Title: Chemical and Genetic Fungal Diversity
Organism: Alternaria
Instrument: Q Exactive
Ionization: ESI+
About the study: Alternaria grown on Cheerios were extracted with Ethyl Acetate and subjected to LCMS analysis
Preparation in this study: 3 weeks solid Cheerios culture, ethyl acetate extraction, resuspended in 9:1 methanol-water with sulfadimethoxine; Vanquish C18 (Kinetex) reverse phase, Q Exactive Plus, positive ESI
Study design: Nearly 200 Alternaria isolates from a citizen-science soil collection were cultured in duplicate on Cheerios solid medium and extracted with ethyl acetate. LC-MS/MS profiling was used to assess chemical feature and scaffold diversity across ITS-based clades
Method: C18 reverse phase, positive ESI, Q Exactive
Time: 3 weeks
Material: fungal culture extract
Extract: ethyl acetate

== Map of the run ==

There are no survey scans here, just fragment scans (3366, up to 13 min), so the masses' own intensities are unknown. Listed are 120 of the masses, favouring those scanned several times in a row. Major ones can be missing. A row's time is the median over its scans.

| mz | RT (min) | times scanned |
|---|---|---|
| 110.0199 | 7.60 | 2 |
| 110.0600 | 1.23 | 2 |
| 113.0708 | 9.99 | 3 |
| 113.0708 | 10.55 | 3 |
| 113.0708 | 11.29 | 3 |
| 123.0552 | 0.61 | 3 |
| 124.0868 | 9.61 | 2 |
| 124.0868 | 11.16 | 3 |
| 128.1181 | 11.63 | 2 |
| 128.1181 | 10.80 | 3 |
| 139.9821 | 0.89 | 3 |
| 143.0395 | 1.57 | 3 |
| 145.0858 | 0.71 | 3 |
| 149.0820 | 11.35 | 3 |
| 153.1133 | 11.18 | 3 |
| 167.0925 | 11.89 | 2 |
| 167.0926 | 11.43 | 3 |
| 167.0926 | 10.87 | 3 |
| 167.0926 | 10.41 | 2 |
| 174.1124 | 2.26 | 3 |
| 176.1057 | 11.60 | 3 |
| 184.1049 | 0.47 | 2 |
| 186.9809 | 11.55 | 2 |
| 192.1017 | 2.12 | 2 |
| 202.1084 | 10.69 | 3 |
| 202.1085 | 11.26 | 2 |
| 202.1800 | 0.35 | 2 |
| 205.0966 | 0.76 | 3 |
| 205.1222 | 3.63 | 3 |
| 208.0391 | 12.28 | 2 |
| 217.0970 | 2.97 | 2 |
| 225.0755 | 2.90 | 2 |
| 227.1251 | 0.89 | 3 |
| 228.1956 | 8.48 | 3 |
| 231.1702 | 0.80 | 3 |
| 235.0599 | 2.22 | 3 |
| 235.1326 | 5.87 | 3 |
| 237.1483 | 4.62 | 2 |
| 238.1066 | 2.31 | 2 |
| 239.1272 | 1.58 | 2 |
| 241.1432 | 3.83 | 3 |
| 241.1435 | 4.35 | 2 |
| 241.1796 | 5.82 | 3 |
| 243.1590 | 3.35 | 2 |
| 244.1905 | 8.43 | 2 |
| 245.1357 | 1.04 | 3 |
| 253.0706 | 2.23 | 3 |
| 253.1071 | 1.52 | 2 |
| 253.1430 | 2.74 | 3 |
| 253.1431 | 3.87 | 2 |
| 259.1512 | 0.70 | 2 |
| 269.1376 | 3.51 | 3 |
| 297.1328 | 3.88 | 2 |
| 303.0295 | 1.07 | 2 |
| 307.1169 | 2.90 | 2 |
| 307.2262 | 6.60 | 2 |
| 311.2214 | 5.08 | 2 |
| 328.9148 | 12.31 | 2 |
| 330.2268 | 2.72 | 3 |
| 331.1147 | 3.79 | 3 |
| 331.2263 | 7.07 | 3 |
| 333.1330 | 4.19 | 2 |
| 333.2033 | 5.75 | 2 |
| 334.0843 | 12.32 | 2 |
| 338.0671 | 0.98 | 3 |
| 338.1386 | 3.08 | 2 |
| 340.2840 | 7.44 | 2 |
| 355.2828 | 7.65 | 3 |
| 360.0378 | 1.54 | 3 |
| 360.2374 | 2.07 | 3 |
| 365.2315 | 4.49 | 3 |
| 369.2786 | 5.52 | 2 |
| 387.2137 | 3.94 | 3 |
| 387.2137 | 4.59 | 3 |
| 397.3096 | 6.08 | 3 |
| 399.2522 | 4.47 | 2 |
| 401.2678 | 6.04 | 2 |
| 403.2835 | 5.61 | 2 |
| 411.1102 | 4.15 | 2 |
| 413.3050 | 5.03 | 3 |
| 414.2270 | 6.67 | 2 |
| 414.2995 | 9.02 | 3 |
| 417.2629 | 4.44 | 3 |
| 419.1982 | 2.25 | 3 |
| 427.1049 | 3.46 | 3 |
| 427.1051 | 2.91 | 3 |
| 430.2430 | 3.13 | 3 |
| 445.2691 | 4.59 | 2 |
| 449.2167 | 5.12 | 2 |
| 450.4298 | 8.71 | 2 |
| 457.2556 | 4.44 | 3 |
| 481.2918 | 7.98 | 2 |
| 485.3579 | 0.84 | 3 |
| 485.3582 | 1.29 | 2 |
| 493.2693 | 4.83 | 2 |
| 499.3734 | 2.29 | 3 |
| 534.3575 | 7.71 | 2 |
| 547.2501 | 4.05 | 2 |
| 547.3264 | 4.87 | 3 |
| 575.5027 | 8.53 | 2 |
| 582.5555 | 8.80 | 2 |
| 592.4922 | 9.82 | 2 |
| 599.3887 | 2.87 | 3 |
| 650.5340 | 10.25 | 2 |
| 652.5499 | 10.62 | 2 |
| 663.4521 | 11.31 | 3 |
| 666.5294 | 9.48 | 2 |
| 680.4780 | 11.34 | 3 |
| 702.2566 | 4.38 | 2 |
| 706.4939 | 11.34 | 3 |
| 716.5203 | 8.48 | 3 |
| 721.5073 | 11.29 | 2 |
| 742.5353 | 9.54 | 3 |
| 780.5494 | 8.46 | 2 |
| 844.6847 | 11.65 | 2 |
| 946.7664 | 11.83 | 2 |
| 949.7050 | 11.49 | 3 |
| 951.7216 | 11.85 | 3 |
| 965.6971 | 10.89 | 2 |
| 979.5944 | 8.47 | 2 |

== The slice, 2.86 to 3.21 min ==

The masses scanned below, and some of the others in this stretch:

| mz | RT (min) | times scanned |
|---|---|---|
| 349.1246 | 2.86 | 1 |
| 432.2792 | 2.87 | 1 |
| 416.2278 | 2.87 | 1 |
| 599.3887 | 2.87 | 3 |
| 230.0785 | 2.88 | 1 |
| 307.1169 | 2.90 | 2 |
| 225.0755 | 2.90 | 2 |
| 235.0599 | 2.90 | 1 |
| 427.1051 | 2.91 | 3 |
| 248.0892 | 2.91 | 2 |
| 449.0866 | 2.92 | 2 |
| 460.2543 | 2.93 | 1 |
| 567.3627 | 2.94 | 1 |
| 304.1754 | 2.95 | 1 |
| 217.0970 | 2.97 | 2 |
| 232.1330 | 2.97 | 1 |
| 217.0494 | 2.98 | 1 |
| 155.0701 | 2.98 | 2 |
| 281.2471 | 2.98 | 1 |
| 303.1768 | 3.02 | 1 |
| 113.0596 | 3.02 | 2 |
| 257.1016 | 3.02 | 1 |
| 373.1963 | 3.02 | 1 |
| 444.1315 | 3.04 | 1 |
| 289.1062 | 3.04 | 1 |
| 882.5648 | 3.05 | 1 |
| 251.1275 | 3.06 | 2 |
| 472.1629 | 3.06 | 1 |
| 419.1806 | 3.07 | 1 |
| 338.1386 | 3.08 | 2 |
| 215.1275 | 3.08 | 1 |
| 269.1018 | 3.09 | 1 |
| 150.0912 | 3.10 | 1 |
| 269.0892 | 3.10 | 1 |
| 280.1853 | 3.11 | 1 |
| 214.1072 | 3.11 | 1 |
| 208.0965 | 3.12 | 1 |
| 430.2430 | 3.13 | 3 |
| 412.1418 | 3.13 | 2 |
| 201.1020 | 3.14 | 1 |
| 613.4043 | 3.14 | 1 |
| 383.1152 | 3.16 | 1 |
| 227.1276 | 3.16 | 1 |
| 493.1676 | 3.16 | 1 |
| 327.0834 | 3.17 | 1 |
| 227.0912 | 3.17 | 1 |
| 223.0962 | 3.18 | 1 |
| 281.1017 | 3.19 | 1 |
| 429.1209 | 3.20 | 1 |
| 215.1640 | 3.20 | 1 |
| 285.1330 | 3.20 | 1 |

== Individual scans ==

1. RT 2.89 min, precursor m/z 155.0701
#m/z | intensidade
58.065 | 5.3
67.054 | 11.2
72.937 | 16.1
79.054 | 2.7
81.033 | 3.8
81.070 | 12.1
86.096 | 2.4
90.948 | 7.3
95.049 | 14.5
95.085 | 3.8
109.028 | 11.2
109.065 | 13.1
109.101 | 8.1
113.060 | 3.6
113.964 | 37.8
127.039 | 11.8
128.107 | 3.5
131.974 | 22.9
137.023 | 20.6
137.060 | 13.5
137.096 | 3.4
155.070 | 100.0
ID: Ion formula C8H11O3+; adduct and structure open.

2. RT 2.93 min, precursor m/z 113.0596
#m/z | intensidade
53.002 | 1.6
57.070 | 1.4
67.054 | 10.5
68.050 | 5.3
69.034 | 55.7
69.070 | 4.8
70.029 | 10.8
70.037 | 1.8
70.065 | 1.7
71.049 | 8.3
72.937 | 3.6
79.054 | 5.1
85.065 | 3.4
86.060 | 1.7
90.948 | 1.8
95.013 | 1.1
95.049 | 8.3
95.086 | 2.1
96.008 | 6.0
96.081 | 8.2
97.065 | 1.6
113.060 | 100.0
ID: Ion formula C6H9O2+; adduct and structure open. May be an in-source fragment.
Peak formulas, by exact mass: m/z 67.054 C5H7+ (loss of CH2O2); m/z 69.034 C4H5O+ (loss of C2H4O); m/z 69.070 C5H9+ (loss of CO2); m/z 71.049 C4H7O+ (loss of C2H2O); m/z 85.065 C5H9O+ (loss of CO); m/z 95.049 C6H7O+ (loss of H2O); m/z 113.060 C6H9O2+ precursor

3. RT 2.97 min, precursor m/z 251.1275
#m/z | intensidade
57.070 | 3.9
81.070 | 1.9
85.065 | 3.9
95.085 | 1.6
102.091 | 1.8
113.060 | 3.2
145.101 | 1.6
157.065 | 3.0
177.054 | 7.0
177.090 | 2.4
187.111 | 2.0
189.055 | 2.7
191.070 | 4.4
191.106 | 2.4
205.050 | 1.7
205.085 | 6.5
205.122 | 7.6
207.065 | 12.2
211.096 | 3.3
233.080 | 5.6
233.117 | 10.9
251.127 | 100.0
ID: C14H19O4+; most likely C14H18O4 as [M+H]+. No structure assigned.
Peak formulas, by exact mass: m/z 57.070 C4H9+ (loss of C10H10O4); m/z 81.070 C6H9+ (loss of C8H10O4); m/z 85.065 C5H9O+ (loss of C9H10O3); m/z 95.085 C7H11+ (loss of C7H8O4); m/z 113.060 C6H9O2+ (loss of C8H10O2); m/z 145.101 C11H13+ (loss of C3H6O4); m/z 157.065 C11H9O+; m/z 177.054 C10H9O3+ (loss of C4H10O); m/z 177.090 C11H13O2+ (loss of C3H6O2); m/z 187.111 C13H15O+ (loss of CH2O2 + H2O); m/z 189.055 C11H9O3+; m/z 191.070 C11H11O3+ (loss of C3H8O); m/z 191.106 C12H15O2+ (loss of C2H4O2); m/z 205.085 C12H13O3+ (loss of C2H6O); m/z 205.122 C13H17O2+ (loss of CH2O2); m/z 207.065 C11H11O4+ (loss of C3H8); m/z 211.096 C11H15O4+ (loss of C3H4); m/z 233.117 C14H17O3+ (loss of H2O); m/z 251.127 C14H19O4+ precursor

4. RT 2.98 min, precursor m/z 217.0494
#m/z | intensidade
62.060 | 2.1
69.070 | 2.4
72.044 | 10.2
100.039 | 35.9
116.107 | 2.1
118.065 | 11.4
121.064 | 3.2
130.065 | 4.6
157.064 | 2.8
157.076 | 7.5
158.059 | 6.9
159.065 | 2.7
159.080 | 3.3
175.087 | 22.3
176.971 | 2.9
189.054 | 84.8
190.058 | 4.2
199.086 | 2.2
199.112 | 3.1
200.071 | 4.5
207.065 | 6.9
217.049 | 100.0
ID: Tentatively Anhydrobrazilic Acid, COc1ccc2c(=O)c(CC(=O)O)coc2c1 or a related isomer (C12H10O5, [M+H-H2O]+).
Peak formulas, by exact mass: m/z 189.054 C11H9O3+ (loss of CO); m/z 217.049 C12H9O4+ precursor

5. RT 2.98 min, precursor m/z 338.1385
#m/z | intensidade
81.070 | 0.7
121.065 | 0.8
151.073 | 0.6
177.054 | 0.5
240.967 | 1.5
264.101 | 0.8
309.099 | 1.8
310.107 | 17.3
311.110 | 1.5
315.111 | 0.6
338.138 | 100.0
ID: Tentative composition C20H20NO4+.
Peak formulas, by exact mass: m/z 81.070 C6H9+; m/z 121.065 C8H9O+; m/z 264.101 C17H14NO2+ (loss of C3H6O2); m/z 309.099 C18H15NO4+•; m/z 310.107 C18H16NO4+ (loss of C2H4); m/z 338.138 C20H20NO4+ precursor

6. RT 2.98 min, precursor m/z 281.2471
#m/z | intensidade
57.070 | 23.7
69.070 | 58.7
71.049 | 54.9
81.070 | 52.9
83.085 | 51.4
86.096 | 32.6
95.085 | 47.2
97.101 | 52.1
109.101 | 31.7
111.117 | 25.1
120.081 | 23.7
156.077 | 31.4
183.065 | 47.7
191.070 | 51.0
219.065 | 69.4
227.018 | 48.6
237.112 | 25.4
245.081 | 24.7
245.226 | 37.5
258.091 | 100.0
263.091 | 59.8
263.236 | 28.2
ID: Mass differences fit H2O to 263.236, 2 H2O to 245.226. Low-mass fragments fit 111.117 C8H15+, 109.101 C8H13+, 97.101 C7H13+, 95.085 C7H11+, 83.085 C6H11+, 81.070 C6H9+, 71.049 C4H7O+, 69.070 C5H9+, 57.070 C4H9+.

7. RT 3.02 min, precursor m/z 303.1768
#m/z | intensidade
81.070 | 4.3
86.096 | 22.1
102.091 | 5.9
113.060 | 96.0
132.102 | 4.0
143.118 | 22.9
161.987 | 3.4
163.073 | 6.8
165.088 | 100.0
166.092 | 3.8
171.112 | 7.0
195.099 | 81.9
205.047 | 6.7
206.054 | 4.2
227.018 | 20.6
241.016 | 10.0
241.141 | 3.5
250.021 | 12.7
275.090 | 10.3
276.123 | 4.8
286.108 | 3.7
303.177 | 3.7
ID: Ion formula C11H23N6O4+; adduct and structure open.
Peak formulas, by exact mass: m/z 81.070 C6H9+; m/z 86.096 C5H12N+; m/z 102.091 C5H12NO+; m/z 113.060 C6H9O2+ (loss of C5H14N6O2); m/z 143.118 C7H15N2O+ (loss of C4H8N4O3); m/z 163.073 C6H7N6+; m/z 165.088 C6H9N6+; m/z 171.112 C8H15N2O2+ (loss of C3H8N4O2); m/z 303.177 C11H23N6O4+ precursor

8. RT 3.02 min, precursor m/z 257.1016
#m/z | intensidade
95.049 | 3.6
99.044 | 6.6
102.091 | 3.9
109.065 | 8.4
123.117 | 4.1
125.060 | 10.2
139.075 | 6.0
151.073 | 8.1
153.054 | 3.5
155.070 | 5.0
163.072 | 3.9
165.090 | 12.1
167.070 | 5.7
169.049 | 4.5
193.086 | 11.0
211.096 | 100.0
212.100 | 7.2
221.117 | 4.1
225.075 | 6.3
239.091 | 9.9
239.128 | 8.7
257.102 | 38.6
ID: C12H17O6+; most likely C12H16O6 as [M+H]+. No structure assigned.
Peak formulas, by exact mass: m/z 99.044 C5H7O2+ (loss of C7H10O4); m/z 109.065 C7H9O+ (loss of C5H8O5); m/z 123.117 C9H15+ (loss of C3H2O6); m/z 125.060 C7H9O2+ (loss of C5H8O4); m/z 139.075 C8H11O2+ (loss of C4H6O4); m/z 155.070 C8H11O3+ (loss of C4H6O3); m/z 167.070 C9H11O3+ (loss of C3H6O3); m/z 169.049 C8H9O4+ (loss of C4H8O2); m/z 193.086 C11H13O3+ (loss of CH2O2 + H2O); m/z 211.096 C11H15O4+ (loss of CH2O2); m/z 225.075 C11H13O5+ (loss of CH4O); m/z 239.091 C12H15O5+ (loss of H2O); m/z 257.102 C12H17O6+ precursor

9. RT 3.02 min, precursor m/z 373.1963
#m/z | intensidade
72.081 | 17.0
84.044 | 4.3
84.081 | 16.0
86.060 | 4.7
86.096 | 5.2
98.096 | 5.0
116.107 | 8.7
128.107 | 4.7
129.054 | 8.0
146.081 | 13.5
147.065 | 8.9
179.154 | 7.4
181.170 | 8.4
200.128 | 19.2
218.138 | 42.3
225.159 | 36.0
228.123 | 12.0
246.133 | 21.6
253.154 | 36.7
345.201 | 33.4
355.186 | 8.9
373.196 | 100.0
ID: C17H29N2O7+; most likely C17H28N2O7 as [M+H]+. No structure assigned.
Peak formulas, by exact mass: m/z 72.081 C4H10N+; m/z 84.044 C4H6NO+; m/z 84.081 C5H10N+; m/z 86.060 C4H8NO+; m/z 86.096 C5H12N+; m/z 98.096 C6H12N+; m/z 116.107 C6H14NO+; m/z 128.107 C7H14NO+; m/z 129.054 C6H9O3+; m/z 146.081 C6H12NO3+; m/z 147.065 C6H11O4+; m/z 179.154 C11H19N2+ (loss of C6H10O7); m/z 181.170 C11H21N2+ (loss of C6H8O7); m/z 200.128 C10H18NO3+ (loss of C7H11NO4); m/z 218.138 C10H20NO4+ (loss of C7H9NO3); m/z 225.159 C12H21N2O2+ (loss of C5H8O5); m/z 228.123 C11H18NO4+ (loss of C6H11NO3); m/z 246.133 C11H20NO5+ (loss of C6H9NO2); m/z 253.154 C13H21N2O3+ (loss of C4H8O4); m/z 345.201 C16H29N2O6+ (loss of CO); m/z 355.186 C17H27N2O6+ (loss of H2O); m/z 373.196 C17H29N2O7+ precursor

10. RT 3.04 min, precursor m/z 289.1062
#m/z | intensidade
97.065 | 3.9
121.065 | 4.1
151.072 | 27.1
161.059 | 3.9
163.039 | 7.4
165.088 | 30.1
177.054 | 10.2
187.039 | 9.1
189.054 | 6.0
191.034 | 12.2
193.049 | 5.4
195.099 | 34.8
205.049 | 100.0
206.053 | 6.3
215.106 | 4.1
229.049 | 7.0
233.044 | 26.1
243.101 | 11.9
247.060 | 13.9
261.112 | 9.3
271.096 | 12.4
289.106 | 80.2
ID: Ion formula C16H17O5+; adduct and structure open.
Peak formulas, by exact mass: m/z 121.065 C8H9O+ (loss of C8H8O4); m/z 163.039 C9H7O3+ (loss of C7H10O2); m/z 177.054 C10H9O3+ (loss of C6H8O2); m/z 187.039 C11H7O3+ (loss of C5H10O2); m/z 189.054 C11H9O3+ (loss of C5H8O2); m/z 191.034 C10H7O4+ (loss of C6H10O); m/z 193.049 C10H9O4+ (loss of C6H8O); m/z 205.049 C11H9O4+ (loss of C5H8O); m/z 215.106 C14H15O2+ (loss of C2H2O3); m/z 229.049 C13H9O4+ (loss of C3H8O); m/z 233.044 C12H9O5+ (loss of C4H8); m/z 243.101 C15H15O3+ (loss of CH2O2); m/z 247.060 C13H11O5+ (loss of C3H6); m/z 261.112 C15H17O4+ (loss of CO); m/z 271.096 C16H15O4+ (loss of H2O); m/z 289.106 C16H17O5+ precursor

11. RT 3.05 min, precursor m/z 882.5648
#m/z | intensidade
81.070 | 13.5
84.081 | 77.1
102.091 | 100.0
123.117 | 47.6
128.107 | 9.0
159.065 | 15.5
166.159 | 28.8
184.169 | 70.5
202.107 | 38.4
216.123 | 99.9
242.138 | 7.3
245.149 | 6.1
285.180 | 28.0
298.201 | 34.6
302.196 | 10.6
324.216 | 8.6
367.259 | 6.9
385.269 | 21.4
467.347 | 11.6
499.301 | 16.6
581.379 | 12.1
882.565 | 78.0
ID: Low-mass fragments fit 166.159 C11H20N+, 159.065 C7H11O4+, 128.107 C7H14NO+, 123.117 C9H15+, 102.091 C5H12NO+, 84.081 C5H10N+, 81.070 C6H9+. Possible markers: 84.081 (lysine or pipecolate immonium).

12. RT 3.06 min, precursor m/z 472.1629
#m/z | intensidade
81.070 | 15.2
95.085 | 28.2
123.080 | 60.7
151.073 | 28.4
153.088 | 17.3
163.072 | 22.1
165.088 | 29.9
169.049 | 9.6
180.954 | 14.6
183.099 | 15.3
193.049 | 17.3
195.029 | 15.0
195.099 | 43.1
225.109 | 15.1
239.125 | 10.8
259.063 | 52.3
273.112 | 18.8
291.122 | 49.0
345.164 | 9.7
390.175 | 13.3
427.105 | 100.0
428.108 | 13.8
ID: Mass differences fit C2H7N to 427.105. Low-mass fragments fit 169.049 C8H9O4+, 123.080 C8H11O+, 95.085 C7H11+, 81.070 C6H9+.

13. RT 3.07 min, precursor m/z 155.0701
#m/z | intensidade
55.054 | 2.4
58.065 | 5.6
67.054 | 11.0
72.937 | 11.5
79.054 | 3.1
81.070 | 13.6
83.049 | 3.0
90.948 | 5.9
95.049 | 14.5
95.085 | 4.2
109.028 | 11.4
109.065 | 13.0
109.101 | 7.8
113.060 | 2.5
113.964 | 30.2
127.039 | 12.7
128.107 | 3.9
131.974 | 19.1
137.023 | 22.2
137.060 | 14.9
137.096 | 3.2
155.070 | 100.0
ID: C8H11O3+; most likely C8H10O3 as [M+H]+. No structure assigned.

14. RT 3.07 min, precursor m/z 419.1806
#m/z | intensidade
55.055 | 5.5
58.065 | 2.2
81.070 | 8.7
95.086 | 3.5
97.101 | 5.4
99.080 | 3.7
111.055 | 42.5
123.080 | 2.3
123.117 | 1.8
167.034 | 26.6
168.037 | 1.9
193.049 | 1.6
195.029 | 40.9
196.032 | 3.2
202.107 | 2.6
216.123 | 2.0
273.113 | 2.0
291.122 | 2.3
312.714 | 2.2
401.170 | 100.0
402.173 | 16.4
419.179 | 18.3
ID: C21H27N2O7+; most likely C21H26N2O7 as [M+H]+. No structure assigned.
Peak formulas, by exact mass: m/z 55.055 C4H7+; m/z 81.070 C6H9+; m/z 97.101 C7H13+; m/z 111.055 C5H7N2O+; m/z 167.034 C8H7O4+; m/z 195.029 C9H7O5+; m/z 401.170 C21H25N2O6+ (loss of H2O); m/z 419.179 C21H27N2O7+ precursor

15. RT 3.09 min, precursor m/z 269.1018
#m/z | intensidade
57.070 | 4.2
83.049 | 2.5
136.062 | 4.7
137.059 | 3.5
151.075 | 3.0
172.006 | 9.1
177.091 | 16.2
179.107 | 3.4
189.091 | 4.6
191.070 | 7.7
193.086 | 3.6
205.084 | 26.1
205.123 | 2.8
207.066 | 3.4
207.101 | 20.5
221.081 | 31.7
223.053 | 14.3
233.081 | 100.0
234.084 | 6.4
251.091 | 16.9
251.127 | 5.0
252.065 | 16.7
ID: C13H17O6+; most likely C13H16O6 as [M+H]+. No structure assigned.
Peak formulas, by exact mass: m/z 57.070 C4H9+; m/z 177.091 C11H13O2+ (loss of C2H4O4); m/z 189.091 C12H13O2+ (loss of CH4O4); m/z 191.070 C11H11O3+ (loss of C2H6O3); m/z 207.101 C12H15O3+ (loss of CH2O3); m/z 221.081 C12H13O4+ (loss of CH4O2); m/z 233.081 C13H13O4+ (loss of 2 H2O); m/z 251.091 C13H15O5+ (loss of H2O)

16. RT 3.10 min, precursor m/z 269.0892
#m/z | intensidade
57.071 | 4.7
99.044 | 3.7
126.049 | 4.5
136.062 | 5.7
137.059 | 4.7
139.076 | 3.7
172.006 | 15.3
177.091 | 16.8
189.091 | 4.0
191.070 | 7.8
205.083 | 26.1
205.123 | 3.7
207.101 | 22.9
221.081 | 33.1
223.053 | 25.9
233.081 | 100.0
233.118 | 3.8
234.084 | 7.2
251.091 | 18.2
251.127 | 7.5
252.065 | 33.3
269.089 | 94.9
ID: Ion formula C13H14N2NaO3+; adduct and structure open. Another ion of the same compound would help confirm this.

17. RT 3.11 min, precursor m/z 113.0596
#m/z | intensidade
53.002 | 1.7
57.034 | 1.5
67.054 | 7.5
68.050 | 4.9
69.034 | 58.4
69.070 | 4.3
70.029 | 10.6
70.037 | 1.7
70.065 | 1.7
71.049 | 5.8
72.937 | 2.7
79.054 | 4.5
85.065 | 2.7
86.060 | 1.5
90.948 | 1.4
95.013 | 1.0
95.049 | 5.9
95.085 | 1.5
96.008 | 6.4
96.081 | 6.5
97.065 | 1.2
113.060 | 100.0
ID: Ion formula C6H9O2+; adduct and structure open.
Structure candidates for C6H10O3 [M+H-H2O]+, most likely first: (Hydroxyethyl)methacrylate, C=C(C)C(=O)OCCO (0.14); other (0.86)
Peak formulas, by exact mass: m/z 67.054 C5H7+ (loss of CH2O2); m/z 69.034 C4H5O+ (loss of C2H4O); m/z 69.070 C5H9+ (loss of CO2); m/z 71.049 C4H7O+ (loss of C2H2O); m/z 85.065 C5H9O+ (loss of CO); m/z 95.049 C6H7O+ (loss of H2O); m/z 113.060 C6H9O2+ precursor

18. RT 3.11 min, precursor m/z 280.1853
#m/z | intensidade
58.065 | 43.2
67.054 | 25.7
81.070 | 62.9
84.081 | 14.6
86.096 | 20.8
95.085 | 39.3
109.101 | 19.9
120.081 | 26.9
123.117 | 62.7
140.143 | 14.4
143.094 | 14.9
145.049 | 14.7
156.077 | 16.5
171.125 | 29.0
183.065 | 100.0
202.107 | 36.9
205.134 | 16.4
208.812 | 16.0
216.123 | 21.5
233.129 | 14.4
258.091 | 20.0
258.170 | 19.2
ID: Low-mass fragments fit 140.143 C9H18N+, 123.117 C9H15+, 120.081 C8H10N+, 109.101 C8H13+, 95.085 C7H11+, 86.096 C5H12N+, 84.081 C5H10N+, 81.070 C6H9+, 67.054 C5H7+, 58.065 C3H8N+. Possible markers: 120.081 (phenylalanine immonium), 86.096 (leucine or isoleucine immonium).

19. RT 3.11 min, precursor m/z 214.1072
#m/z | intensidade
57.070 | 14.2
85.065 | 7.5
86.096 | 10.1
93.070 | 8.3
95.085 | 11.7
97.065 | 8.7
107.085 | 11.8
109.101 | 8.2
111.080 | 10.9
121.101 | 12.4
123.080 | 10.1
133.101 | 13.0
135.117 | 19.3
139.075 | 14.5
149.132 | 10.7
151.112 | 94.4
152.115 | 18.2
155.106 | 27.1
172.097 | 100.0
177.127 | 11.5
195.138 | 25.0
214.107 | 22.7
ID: Tentative composition C10H16NO4+.
Peak formulas, by exact mass: m/z 57.070 C4H9+ (loss of C6H7NO4); m/z 85.065 C5H9O+ (loss of C5H7NO3); m/z 86.096 C5H12N+ (loss of C5H4O4); m/z 93.070 C7H9+ (loss of C3H7NO4); m/z 95.085 C7H11+ (loss of C3H5NO4); m/z 97.065 C6H9O+ (loss of C4H7NO3); m/z 107.085 C8H11+ (loss of C2H5NO4); m/z 109.101 C8H13+ (loss of C2H3NO4); m/z 111.080 C7H11O+ (loss of C3H5NO3); m/z 123.080 C8H11O+ (loss of C2H5NO3); m/z 139.075 C8H11O2+ (loss of C2H5NO2); m/z 155.106 C9H15O2+ (loss of CHNO2); m/z 172.097 C8H14NO3+ (loss of C2H2O); m/z 214.107 C10H16NO4+ precursor

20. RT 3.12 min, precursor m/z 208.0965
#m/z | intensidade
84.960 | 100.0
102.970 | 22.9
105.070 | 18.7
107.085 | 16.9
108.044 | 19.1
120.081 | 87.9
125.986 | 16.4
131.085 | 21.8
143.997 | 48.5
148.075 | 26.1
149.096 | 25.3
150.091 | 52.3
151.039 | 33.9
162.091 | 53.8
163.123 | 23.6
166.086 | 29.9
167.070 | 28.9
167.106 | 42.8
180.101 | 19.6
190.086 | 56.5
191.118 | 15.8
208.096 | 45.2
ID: Ion formula C11H14NO3+; adduct and structure open.
Peak formulas, by exact mass: m/z 105.070 C8H9+ (loss of C3H5NO3); m/z 107.085 C8H11+ (loss of C3H3NO3); m/z 108.044 C6H6NO+ (loss of C5H8O2); m/z 120.081 C8H10N+ (loss of C3H4O3); m/z 131.085 C10H11+ (loss of CH3NO3); m/z 148.075 C9H10NO+ (loss of C2H4O2); m/z 149.096 C10H13O+ (loss of CHNO2); m/z 150.091 C9H12NO+ (loss of C2H2O2); m/z 151.039 C8H7O3+ (loss of C3H7N); m/z 162.091 C10H12NO+ (loss of CH2O2); m/z 166.086 C9H12NO2+ (loss of C2H2O); m/z 167.070 C9H11O3+ (loss of C2H3N); m/z 180.101 C10H14NO2+ (loss of CO); m/z 190.086 C11H12NO2+ (loss of H2O); m/z 208.096 C11H14NO3+ precursor

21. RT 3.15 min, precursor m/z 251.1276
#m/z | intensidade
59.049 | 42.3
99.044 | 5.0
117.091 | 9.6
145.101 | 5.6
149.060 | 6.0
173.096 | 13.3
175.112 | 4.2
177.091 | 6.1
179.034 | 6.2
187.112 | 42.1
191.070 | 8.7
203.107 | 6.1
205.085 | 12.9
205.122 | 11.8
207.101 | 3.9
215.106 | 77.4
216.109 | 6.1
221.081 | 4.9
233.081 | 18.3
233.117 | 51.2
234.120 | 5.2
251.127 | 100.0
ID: C14H19O4+; most likely C14H18O4 as [M+H]+. No structure assigned.
Peak formulas, by exact mass: m/z 59.049 C3H7O+ (loss of C11H12O3); m/z 99.044 C5H7O2+ (loss of C9H12O2); m/z 117.091 C6H13O2+ (loss of C8H6O2); m/z 145.101 C11H13+ (loss of C3H6O4); m/z 149.060 C9H9O2+ (loss of C5H10O2); m/z 173.096 C12H13O+ (loss of C2H6O3); m/z 175.112 C12H15O+ (loss of C2H4O3); m/z 177.091 C11H13O2+ (loss of C3H6O2); m/z 179.034 C9H7O4+ (loss of C5H12); m/z 187.112 C13H15O+ (loss of CH2O2 + H2O); m/z 191.070 C11H11O3+ (loss of C3H8O); m/z 203.107 C13H15O2+ (loss of CH4O2); m/z 205.085 C12H13O3+ (loss of C2H6O); m/z 205.122 C13H17O2+ (loss of CH2O2); m/z 207.101 C12H15O3+ (loss of C2H4O); m/z 215.106 C14H15O2+ (loss of 2 H2O); m/z 221.081 C12H13O4+ (loss of C2H6); m/z 233.117 C14H17O3+ (loss of H2O); m/z 251.127 C14H19O4+ precursor

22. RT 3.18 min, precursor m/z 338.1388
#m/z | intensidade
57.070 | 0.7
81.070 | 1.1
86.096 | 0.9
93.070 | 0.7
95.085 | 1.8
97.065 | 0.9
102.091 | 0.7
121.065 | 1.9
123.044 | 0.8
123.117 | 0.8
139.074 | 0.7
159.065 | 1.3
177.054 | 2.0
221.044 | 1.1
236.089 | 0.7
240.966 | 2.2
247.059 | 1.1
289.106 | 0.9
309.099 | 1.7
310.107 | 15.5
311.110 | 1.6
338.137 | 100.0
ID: Tentative composition C20H20NO4+.
Peak formulas, by exact mass: m/z 57.070 C4H9+; m/z 81.070 C6H9+; m/z 86.096 C5H12N+; m/z 93.070 C7H9+; m/z 95.085 C7H11+; m/z 97.065 C6H9O+; m/z 102.091 C5H12NO+; m/z 121.065 C8H9O+; m/z 123.044 C7H7O2+; m/z 139.074 C8H11O2+ (loss of C12H9NO2); m/z 159.065 C7H11O4+ (loss of C13H9N); m/z 177.054 C10H9O3+ (loss of C10H11NO); m/z 309.099 C18H15NO4+•; m/z 310.107 C18H16NO4+ (loss of C2H4); m/z 338.137 C20H20NO4+ precursor

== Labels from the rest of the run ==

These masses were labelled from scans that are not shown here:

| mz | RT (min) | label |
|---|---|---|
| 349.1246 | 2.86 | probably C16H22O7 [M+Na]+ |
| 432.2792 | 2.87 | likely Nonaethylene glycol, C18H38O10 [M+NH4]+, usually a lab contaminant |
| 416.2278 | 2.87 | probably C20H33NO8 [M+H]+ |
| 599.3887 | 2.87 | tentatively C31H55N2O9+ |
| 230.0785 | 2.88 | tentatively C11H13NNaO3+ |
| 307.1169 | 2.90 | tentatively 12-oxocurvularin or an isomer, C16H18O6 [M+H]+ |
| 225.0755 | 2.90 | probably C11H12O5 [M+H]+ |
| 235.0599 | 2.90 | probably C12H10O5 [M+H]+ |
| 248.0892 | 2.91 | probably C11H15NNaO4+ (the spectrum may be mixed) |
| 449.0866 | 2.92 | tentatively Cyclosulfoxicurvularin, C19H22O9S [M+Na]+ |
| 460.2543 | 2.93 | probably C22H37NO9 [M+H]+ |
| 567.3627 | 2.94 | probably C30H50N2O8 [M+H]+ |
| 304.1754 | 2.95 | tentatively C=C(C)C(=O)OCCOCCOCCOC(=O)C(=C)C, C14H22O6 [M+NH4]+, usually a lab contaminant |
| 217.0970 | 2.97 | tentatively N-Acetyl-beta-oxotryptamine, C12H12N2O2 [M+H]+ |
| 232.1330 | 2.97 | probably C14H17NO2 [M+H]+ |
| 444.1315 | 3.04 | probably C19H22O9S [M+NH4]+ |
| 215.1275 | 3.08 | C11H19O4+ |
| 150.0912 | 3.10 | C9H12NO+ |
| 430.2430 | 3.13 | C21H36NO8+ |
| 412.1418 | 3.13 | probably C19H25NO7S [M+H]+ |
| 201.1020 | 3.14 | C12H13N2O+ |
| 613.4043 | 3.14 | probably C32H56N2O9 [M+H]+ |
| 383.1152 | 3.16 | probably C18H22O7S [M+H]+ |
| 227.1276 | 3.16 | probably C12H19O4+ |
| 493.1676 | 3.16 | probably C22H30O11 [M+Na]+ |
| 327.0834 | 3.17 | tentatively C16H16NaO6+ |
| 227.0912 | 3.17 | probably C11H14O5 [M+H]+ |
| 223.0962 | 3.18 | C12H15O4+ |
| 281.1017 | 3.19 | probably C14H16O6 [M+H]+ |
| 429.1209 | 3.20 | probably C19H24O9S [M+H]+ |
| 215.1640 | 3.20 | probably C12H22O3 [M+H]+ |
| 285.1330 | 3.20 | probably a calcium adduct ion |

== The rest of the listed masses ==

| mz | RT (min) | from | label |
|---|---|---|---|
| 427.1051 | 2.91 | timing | probably [M+H]+ of the molecule that gives 449.0866 (tentatively Cyclosulfoxicurvularin) |
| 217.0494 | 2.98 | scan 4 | tentatively Anhydrobrazilic Acid or an isomer, C12H10O5 [M+H-H2O]+ |
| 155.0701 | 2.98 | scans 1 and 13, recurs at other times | probably C8H10O3 [M+H]+ (perhaps background, or a peak's tail) |
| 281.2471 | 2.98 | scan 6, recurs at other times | not assigned (perhaps background, or a peak's tail) |
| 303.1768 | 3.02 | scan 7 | C11H23N6O4+ |
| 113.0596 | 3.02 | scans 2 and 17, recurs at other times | C6H9O2+ (perhaps background, or a peak's tail) |
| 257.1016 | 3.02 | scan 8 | probably C12H16O6 [M+H]+ |
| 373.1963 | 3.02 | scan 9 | probably C17H28N2O7 [M+H]+ |
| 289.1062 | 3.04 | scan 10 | C16H17O5+ |
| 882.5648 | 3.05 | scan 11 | not assigned |
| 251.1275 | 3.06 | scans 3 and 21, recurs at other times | probably C14H18O4 [M+H]+ (perhaps background, or a peak's tail) |
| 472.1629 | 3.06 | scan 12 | not assigned |
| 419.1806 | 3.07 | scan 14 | probably C21H26N2O7 [M+H]+ |
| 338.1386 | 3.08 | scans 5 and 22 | tentatively C20H20NO4+ |
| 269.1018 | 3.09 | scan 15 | probably C13H16O6 [M+H]+ |
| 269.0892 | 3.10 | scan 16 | probably C13H14N2NaO3+ |
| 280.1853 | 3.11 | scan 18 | not assigned |
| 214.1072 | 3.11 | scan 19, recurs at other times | tentatively C10H16NO4+ (perhaps background, or a peak's tail) |
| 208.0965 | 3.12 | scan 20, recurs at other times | C11H14NO3+ (perhaps background, or a peak's tail) |

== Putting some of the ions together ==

- At 2.92 min, 2 masses probably come from one molecule, tentatively Cyclosulfoxicurvularin (C19H22O9S): 449.0866 [M+Na]+ and 427.1051 [M+H]+.